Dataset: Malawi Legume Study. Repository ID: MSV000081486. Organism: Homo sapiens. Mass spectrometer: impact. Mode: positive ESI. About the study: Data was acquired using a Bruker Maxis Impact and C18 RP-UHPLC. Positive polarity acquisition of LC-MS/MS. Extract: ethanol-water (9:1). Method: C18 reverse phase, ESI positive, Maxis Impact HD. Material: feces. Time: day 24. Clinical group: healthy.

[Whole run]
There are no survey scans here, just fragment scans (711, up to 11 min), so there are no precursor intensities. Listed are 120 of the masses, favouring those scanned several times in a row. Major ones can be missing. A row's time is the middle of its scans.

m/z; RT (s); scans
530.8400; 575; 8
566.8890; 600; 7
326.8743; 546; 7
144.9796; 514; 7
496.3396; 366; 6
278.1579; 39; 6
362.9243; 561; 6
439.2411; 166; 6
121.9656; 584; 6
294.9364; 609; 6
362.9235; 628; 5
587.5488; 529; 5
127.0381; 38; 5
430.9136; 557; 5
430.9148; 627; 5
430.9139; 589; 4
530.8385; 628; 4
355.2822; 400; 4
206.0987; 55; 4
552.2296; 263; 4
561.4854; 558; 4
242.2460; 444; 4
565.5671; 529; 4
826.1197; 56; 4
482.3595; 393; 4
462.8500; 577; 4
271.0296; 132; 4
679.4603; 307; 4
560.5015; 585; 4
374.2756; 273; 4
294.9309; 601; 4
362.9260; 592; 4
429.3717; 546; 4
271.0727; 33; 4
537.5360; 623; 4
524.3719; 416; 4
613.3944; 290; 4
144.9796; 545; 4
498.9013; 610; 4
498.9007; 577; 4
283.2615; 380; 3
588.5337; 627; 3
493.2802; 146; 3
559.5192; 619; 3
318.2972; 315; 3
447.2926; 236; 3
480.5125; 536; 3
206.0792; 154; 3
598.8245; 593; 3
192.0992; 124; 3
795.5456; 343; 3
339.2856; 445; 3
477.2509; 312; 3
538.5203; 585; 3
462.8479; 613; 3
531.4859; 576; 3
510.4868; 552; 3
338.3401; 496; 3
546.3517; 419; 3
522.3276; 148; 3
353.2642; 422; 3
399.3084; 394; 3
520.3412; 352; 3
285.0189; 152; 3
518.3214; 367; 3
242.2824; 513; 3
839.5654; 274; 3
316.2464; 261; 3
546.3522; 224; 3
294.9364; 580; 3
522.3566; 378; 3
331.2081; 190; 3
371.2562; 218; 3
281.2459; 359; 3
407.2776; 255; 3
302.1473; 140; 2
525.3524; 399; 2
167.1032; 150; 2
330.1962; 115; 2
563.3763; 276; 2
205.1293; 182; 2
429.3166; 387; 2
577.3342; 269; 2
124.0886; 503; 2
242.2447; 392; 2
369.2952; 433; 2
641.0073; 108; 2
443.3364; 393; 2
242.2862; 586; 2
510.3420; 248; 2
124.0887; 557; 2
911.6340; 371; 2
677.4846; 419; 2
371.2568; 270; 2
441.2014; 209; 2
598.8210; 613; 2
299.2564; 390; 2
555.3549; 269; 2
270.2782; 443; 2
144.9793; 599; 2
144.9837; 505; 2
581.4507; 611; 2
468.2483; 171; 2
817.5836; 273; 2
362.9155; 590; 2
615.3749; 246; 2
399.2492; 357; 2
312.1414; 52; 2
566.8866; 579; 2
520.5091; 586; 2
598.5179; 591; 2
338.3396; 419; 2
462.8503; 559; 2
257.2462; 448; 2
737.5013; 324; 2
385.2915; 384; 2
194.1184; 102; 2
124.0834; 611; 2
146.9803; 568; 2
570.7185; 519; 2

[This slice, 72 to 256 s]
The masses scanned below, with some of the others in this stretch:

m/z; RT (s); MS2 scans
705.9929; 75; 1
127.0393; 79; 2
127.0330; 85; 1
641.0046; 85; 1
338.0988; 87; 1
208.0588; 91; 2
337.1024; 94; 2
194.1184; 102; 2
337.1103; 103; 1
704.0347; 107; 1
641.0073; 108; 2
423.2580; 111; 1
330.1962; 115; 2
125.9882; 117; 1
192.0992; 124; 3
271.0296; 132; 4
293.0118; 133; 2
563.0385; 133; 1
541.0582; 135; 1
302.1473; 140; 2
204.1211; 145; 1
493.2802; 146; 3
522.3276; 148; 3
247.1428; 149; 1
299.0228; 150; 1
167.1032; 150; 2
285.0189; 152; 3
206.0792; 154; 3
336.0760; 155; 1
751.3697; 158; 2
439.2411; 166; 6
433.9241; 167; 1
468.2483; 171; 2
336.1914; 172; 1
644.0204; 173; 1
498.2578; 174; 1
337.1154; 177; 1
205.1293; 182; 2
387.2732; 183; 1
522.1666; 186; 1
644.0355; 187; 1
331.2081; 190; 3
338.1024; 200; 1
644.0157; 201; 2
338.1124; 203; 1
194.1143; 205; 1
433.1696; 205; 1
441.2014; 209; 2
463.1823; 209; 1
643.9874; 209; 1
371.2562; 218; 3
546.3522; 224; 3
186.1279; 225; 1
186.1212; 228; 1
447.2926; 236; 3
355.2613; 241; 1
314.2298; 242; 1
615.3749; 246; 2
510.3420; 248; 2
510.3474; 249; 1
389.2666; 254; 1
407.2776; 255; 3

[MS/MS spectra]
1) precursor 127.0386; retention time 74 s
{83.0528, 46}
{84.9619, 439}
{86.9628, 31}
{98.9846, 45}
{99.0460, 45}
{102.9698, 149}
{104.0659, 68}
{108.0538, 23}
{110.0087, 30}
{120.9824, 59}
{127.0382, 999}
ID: Reads as inorganic or metal-containing ion.

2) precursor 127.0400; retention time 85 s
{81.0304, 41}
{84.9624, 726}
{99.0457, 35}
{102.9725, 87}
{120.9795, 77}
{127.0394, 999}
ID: Reads as inorganic or metal-containing ion.

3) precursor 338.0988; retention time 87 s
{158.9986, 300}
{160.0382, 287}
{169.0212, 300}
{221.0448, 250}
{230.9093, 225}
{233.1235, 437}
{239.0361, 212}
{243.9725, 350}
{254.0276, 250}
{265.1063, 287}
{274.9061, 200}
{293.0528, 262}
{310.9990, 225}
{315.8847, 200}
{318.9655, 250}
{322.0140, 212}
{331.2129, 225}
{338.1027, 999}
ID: Tentative composition C16H18ClN2O4+. What was isolated is the M+1 isotope of that ion.

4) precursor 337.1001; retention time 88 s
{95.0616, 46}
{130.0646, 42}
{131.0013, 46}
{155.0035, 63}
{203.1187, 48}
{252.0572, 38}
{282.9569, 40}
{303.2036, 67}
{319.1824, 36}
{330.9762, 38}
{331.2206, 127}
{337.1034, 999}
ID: Tentative composition C19H17N2O2S+. This scan alone may not settle the call.

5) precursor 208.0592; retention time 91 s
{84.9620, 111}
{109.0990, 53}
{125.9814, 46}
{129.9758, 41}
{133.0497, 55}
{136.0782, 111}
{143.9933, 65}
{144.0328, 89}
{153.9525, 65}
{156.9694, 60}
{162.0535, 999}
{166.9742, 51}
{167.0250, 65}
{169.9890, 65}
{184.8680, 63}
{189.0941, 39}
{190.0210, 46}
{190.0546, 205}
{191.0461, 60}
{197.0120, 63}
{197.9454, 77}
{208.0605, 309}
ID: Losses from the precursor: CH2O2 to 162.0535. The ion is C10H10NO4+. This scan alone may not settle the call.

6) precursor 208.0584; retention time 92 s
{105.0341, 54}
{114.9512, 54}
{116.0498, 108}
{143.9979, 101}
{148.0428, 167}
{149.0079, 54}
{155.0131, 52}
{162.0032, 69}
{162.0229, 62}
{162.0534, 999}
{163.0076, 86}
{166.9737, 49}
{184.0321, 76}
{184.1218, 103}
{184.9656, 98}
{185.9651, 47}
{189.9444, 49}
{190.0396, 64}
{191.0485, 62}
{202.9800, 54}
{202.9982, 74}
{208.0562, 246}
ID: Losses from the precursor: CH2O2 to 162.0534. Formula: undetermined. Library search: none.

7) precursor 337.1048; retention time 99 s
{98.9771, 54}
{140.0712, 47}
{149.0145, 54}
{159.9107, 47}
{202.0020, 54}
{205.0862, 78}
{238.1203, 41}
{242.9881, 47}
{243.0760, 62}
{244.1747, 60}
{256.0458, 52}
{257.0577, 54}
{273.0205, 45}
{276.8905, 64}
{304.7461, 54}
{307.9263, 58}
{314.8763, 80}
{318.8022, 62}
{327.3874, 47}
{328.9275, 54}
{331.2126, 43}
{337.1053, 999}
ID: Tentative composition C18H18NaO5+. This ion alone may not settle the call.

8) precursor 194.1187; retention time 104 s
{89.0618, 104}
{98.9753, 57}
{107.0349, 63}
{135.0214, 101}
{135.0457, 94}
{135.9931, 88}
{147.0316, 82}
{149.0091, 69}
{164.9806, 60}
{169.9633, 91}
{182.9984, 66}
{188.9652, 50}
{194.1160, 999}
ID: Losses from the precursor: C3H9N to 135.0457. The ion is C11H16NO2+. This scan alone may not settle the call.

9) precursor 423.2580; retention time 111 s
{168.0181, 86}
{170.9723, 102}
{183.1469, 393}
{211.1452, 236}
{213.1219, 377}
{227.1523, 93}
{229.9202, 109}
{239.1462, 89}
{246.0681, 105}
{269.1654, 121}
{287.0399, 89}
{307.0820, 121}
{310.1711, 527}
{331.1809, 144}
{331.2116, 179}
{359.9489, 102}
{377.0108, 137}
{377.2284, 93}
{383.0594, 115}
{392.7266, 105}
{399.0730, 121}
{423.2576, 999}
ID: The ion is C21H35N4O5+. This scan alone may not settle the call. Much of the strong signal is not assigned to this ion.

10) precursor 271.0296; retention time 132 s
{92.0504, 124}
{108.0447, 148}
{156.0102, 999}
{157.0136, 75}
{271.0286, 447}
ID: Assigned product ions: 108.0447 C6H6NO+, 92.0504 C6H6N+. C9H10N4O2S2, seen as [M+H]+. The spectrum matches sulfamethizole, Cc1nnc(NS(=O)(=O)c2ccc(N)cc2)s1 (MSI level 2).

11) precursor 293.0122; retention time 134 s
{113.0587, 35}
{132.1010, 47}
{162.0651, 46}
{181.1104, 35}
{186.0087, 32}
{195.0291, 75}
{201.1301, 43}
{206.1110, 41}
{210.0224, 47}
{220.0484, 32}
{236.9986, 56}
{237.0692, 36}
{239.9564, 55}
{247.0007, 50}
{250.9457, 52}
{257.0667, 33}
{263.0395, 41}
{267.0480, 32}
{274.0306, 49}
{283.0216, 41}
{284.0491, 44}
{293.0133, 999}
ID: Appears at about the same time as scan 10, and together they fit one molecule, C9H10N4O2S2, as [M+H]+ there and [M+Na]+ here. That would make the ion C9H10N4NaO2S2+.

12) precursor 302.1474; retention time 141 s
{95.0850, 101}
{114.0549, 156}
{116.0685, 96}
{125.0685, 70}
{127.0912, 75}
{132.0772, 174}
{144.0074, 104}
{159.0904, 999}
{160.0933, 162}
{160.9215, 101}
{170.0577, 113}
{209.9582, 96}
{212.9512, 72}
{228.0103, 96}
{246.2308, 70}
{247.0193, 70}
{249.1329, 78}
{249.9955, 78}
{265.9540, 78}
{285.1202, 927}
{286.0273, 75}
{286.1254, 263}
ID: Losses from the precursor: NH3 to 285.1202. The ion is C16H20N3O3+. This scan alone may not settle the call.

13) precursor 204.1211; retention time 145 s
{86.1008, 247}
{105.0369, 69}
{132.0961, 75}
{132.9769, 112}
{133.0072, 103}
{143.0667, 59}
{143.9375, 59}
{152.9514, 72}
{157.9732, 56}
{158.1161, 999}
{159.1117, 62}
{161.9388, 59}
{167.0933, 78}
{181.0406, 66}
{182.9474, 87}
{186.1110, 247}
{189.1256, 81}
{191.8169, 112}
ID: Losses from the precursor: H2O to 186.1110, CH2O2 to 158.1161. Formula: undetermined. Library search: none.

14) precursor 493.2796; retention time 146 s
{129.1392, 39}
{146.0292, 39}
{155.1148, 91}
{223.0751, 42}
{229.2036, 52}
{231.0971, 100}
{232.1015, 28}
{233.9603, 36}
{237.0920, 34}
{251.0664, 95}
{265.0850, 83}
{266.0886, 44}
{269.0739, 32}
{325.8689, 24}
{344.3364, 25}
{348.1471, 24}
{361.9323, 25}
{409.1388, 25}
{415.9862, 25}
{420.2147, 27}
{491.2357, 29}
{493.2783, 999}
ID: The ion is C28H37N4O4+. This scan alone may not settle the call.

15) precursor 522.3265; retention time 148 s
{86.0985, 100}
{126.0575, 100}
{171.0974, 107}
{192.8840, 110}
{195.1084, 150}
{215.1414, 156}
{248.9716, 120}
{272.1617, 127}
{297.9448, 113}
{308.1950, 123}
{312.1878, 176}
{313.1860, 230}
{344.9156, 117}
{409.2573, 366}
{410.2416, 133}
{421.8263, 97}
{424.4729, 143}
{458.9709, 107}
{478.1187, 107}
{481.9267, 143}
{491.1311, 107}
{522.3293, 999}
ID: The ion is C26H44N5O6+. This scan alone may not settle the call.

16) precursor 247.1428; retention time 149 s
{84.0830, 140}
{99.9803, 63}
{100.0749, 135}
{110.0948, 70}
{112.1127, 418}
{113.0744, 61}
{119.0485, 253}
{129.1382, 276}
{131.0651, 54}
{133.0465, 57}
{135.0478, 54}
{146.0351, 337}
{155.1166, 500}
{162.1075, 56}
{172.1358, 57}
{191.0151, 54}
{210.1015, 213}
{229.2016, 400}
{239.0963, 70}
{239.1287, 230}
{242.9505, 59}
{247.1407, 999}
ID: Low-mass fragments fit 129.1382 C7H17N2+, 112.1127 C7H14N+. Formula: undetermined. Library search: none.

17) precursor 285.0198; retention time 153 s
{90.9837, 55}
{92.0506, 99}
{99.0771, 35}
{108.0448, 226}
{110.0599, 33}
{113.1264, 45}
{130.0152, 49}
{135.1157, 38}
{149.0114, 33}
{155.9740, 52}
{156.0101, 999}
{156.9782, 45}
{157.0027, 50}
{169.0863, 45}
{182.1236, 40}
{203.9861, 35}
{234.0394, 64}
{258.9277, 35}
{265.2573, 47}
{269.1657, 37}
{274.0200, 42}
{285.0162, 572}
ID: Low-mass fragments fit 92.0506 C6H6N+. Formula: undetermined. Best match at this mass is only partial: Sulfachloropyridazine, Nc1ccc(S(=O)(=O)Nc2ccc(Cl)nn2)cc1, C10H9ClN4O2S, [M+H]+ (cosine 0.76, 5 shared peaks).

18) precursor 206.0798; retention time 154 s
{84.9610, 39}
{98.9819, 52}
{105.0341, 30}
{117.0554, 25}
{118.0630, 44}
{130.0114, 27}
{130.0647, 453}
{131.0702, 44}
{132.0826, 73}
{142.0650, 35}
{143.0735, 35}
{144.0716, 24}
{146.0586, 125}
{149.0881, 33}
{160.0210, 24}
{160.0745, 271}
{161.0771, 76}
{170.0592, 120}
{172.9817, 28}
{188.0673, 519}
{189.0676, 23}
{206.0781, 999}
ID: Losses from the precursor: 2 H2O to 170.0592, CH2O2 to 160.0745, C2H4O2 to 146.0586. Low-mass fragments fit 142.0650 C10H8N+. Formula: undetermined. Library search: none.

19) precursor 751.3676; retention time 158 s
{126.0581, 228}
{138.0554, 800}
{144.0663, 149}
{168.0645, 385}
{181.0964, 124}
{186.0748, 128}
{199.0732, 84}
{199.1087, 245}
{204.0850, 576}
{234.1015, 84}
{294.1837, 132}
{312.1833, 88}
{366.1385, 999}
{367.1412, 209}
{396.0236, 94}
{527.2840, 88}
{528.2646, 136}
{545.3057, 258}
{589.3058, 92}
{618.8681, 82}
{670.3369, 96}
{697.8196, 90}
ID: Low-mass fragments fit 144.0663 C6H10NO3+. Formula: undetermined. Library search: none.

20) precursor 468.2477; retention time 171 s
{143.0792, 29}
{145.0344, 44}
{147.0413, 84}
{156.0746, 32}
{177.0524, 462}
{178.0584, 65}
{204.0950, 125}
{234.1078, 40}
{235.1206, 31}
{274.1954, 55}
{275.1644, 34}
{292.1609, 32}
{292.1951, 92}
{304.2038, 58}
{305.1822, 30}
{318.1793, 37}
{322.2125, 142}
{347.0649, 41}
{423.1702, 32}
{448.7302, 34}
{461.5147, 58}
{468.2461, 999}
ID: Peaks explained: 322.2125 C17H28N3O3+, 318.1793 C17H24N3O3+, 234.1078 C8H16N3O5+, 147.0413 C4H7N2O4+. Tentatively COc1cc(C=CC(=O)NCCCCNCCCNC(=O)C=Cc2ccc(O)cc2)ccc1O or a related isomer (C26H33N3O5, [M+H]+).

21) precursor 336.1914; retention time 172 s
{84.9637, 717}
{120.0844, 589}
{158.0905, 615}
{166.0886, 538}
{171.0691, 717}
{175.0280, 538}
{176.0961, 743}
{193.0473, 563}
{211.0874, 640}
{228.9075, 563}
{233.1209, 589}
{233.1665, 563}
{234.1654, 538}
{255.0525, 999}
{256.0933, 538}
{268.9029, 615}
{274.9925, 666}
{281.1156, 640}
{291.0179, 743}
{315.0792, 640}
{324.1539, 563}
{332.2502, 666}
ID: Tentative composition C17H26N3O4+. This scan alone may not settle the call. Much of the strong signal is not assigned to this ion.

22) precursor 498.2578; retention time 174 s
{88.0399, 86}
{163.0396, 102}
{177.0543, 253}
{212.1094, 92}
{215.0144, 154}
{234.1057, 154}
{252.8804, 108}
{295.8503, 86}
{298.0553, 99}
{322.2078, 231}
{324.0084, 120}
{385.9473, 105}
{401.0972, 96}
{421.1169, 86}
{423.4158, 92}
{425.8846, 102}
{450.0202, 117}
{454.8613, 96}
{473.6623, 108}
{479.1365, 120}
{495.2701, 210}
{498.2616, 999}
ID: The ion is C27H36N3O6+. This scan alone may not settle the call.

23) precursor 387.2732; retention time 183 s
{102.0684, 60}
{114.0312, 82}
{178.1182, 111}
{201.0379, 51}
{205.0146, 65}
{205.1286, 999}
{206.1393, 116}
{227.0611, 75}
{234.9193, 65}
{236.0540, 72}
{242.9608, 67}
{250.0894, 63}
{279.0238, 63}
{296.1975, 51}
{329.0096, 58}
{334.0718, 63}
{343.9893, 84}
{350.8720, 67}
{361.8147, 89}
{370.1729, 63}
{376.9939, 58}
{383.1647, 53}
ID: The ion is C20H36N4NaO2+. This scan alone may not settle the call. Much of the strong signal is not assigned to this ion.

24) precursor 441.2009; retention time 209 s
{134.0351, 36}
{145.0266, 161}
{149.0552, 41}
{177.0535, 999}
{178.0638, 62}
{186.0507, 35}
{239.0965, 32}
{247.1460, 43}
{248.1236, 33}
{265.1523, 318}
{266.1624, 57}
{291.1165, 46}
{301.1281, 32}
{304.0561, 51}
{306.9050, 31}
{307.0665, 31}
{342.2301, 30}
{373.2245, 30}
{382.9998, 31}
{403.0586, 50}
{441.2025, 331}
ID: Fragments: 247.1460 C14H19N2O2+, 178.0638 C13H8N+, 177.0535 C10H9O3+. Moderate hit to Diferuloyl putrescine, COc1cc(C=CC(=O)NCCCCNC(=O)C=Cc2ccc(O)c(OC)c2)ccc1O; C24H28N2O6 as [M+H]+. The formula is firmer than the structure.

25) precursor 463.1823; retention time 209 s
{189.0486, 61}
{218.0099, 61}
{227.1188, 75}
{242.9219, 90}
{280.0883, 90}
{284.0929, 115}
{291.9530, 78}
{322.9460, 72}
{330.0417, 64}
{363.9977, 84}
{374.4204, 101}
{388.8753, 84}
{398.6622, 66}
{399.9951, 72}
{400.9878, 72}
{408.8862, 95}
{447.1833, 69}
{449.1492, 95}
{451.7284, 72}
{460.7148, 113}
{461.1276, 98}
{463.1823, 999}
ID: Comes out with scan 24, and the two masses fit one molecule, C24H28N2O6, as [M+H]+ there and [M+Na]+ here. The ion is then C24H28N2NaO6+.

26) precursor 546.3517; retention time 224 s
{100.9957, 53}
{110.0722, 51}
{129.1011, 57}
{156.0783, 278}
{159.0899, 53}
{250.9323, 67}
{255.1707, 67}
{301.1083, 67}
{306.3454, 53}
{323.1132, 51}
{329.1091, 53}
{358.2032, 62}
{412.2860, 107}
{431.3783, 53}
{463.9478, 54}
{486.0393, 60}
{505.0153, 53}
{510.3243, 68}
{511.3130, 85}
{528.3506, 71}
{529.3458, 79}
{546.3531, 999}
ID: Losses from the precursor: H2O + NH3 to 511.3130. Tentative composition C30H48N3O6+. This scan alone may not settle the call.

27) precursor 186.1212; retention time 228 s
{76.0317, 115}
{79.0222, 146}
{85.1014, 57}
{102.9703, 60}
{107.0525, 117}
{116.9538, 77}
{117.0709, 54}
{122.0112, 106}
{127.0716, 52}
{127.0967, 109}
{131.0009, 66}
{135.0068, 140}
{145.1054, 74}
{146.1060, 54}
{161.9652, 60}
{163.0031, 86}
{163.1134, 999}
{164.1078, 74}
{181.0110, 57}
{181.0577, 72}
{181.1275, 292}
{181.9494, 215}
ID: Formula: undetermined. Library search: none.

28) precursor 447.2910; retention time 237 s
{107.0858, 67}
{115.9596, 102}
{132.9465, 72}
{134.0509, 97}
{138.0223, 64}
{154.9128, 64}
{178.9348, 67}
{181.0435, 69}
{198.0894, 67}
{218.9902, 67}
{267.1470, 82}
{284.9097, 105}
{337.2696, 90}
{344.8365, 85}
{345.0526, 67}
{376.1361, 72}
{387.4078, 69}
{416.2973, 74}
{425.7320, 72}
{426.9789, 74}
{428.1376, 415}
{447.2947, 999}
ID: Tentative composition C21H44NaO8+. This ion alone may not settle the call.

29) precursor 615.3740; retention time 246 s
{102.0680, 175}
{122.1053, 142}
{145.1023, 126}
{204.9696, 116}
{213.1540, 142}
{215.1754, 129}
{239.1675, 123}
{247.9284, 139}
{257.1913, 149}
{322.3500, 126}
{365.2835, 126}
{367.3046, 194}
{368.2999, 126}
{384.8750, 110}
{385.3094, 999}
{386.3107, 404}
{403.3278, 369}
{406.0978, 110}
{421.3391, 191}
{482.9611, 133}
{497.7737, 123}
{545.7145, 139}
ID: The ion is C32H55O11+. This scan alone may not settle the call.

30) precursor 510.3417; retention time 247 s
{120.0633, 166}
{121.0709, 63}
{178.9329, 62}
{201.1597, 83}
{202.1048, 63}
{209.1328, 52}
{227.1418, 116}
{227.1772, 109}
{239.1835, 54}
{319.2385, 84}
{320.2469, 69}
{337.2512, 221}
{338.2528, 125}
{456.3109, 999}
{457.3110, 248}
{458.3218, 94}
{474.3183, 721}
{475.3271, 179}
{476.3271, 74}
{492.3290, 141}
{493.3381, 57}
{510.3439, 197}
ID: Losses from the precursor: H2O to 492.3290, 2 H2O to 474.3183, 3 H2O to 456.3109. Fragments: 492.3290 C28H46NO6+, 474.3183 C28H44NO5+, 456.3109 C28H42NO4+, 338.2528 C16H36NO6+. [M+H]+ of C28H47NO7; probably Thr-CA, CC(O)C(NC(=O)CCC(C)C1CCC2C3C(O)CC4CC(O)CCC4(C)C3CC(O)C12C)C(=O)O or a near isomer. Class: Steroids and steroid derivatives.

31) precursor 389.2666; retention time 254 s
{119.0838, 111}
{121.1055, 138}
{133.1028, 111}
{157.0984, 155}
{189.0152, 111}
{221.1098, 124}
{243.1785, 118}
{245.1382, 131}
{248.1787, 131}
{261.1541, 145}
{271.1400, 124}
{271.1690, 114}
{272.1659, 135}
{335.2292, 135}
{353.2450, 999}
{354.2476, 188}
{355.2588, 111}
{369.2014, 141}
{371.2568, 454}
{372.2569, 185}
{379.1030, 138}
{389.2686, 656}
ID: Losses from the precursor: H2O to 371.2568, 2 H2O to 353.2450. Fragment formulas: 371.2568 C24H35O3+, 353.2450 C24H33O2+, 271.1690 C18H23O2+. Tentative composition C24H37O4+. Much of the strong signal is not assigned to this ion.

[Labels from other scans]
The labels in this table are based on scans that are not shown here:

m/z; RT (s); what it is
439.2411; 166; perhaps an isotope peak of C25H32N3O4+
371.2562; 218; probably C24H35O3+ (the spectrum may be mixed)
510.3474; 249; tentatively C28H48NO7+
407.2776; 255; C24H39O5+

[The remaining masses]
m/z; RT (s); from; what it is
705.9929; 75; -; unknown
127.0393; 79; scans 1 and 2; probably an inorganic or metal-containing ion
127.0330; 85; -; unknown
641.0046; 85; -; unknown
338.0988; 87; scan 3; perhaps an isotope peak of C16H18ClN2O4+
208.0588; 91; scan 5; probably C10H10NO4+
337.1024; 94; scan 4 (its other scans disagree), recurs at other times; tentatively C19H17N2O2S+ (perhaps background, or a peak's tail)
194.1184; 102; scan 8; probably C11H16NO2+
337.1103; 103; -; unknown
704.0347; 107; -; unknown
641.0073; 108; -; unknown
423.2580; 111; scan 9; probably C21H35N4O5+ (the spectrum may be mixed)
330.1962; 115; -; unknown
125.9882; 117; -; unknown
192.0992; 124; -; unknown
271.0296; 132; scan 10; putatively sulfamethizole, C9H10N4O2S2 [M+H]+, often an added standard
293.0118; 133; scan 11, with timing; probably [M+Na]+ of the molecule that gives 271.0296 (putatively sulfamethizole), often an added standard
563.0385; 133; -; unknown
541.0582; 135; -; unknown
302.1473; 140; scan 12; probably C16H20N3O3+
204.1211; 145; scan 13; unknown
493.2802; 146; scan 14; probably C28H37N4O4+
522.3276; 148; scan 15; probably C26H44N5O6+
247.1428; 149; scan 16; unknown
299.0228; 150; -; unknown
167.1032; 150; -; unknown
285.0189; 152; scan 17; unknown
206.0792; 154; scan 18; unknown
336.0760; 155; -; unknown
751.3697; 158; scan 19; unknown
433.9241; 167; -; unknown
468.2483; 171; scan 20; tentatively COc1cc(C=CC(=O)NCCCCNCCCNC(=O)C=Cc2ccc(O)cc2)ccc1O or an isomer, C26H33N3O5 [M+H]+
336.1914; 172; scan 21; tentatively C17H26N3O4+ (the spectrum may be mixed)
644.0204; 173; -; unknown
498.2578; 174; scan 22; probably C27H36N3O6+
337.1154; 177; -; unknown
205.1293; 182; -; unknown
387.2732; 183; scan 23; probably C20H36N4NaO2+ (the spectrum may be mixed)
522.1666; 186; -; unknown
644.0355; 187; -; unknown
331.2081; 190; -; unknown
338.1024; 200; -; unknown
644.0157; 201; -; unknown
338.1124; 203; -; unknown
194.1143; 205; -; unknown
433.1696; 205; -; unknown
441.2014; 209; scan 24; tentatively Diferuloyl putrescine or an isomer, C24H28N2O6 [M+H]+
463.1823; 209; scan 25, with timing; probably [M+Na]+ of the molecule that gives 441.2014 (tentatively Diferuloyl putrescine or an isomer)
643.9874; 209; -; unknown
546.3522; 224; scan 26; tentatively C30H48N3O6+
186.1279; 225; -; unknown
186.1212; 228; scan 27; unknown
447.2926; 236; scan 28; tentatively C21H44NaO8+
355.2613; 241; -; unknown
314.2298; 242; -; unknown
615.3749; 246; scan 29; probably C32H55O11+
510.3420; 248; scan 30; likely Thr-CA or an isomer, C28H47NO7 [M+H]+
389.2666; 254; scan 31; tentatively C24H37O4+ (the spectrum may be mixed)

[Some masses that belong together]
- At 132 s, 2 masses probably come from one molecule, putatively sulfamethizole (C9H10N4O2S2), often an added standard: 271.0296 [M+H]+ and 293.0118 [M+Na]+.
- At 209 s, 2 masses probably come from one molecule, tentatively Diferuloyl putrescine or an isomer (C24H28N2O6): 441.2014 [M+H]+ and 463.1823 [M+Na]+.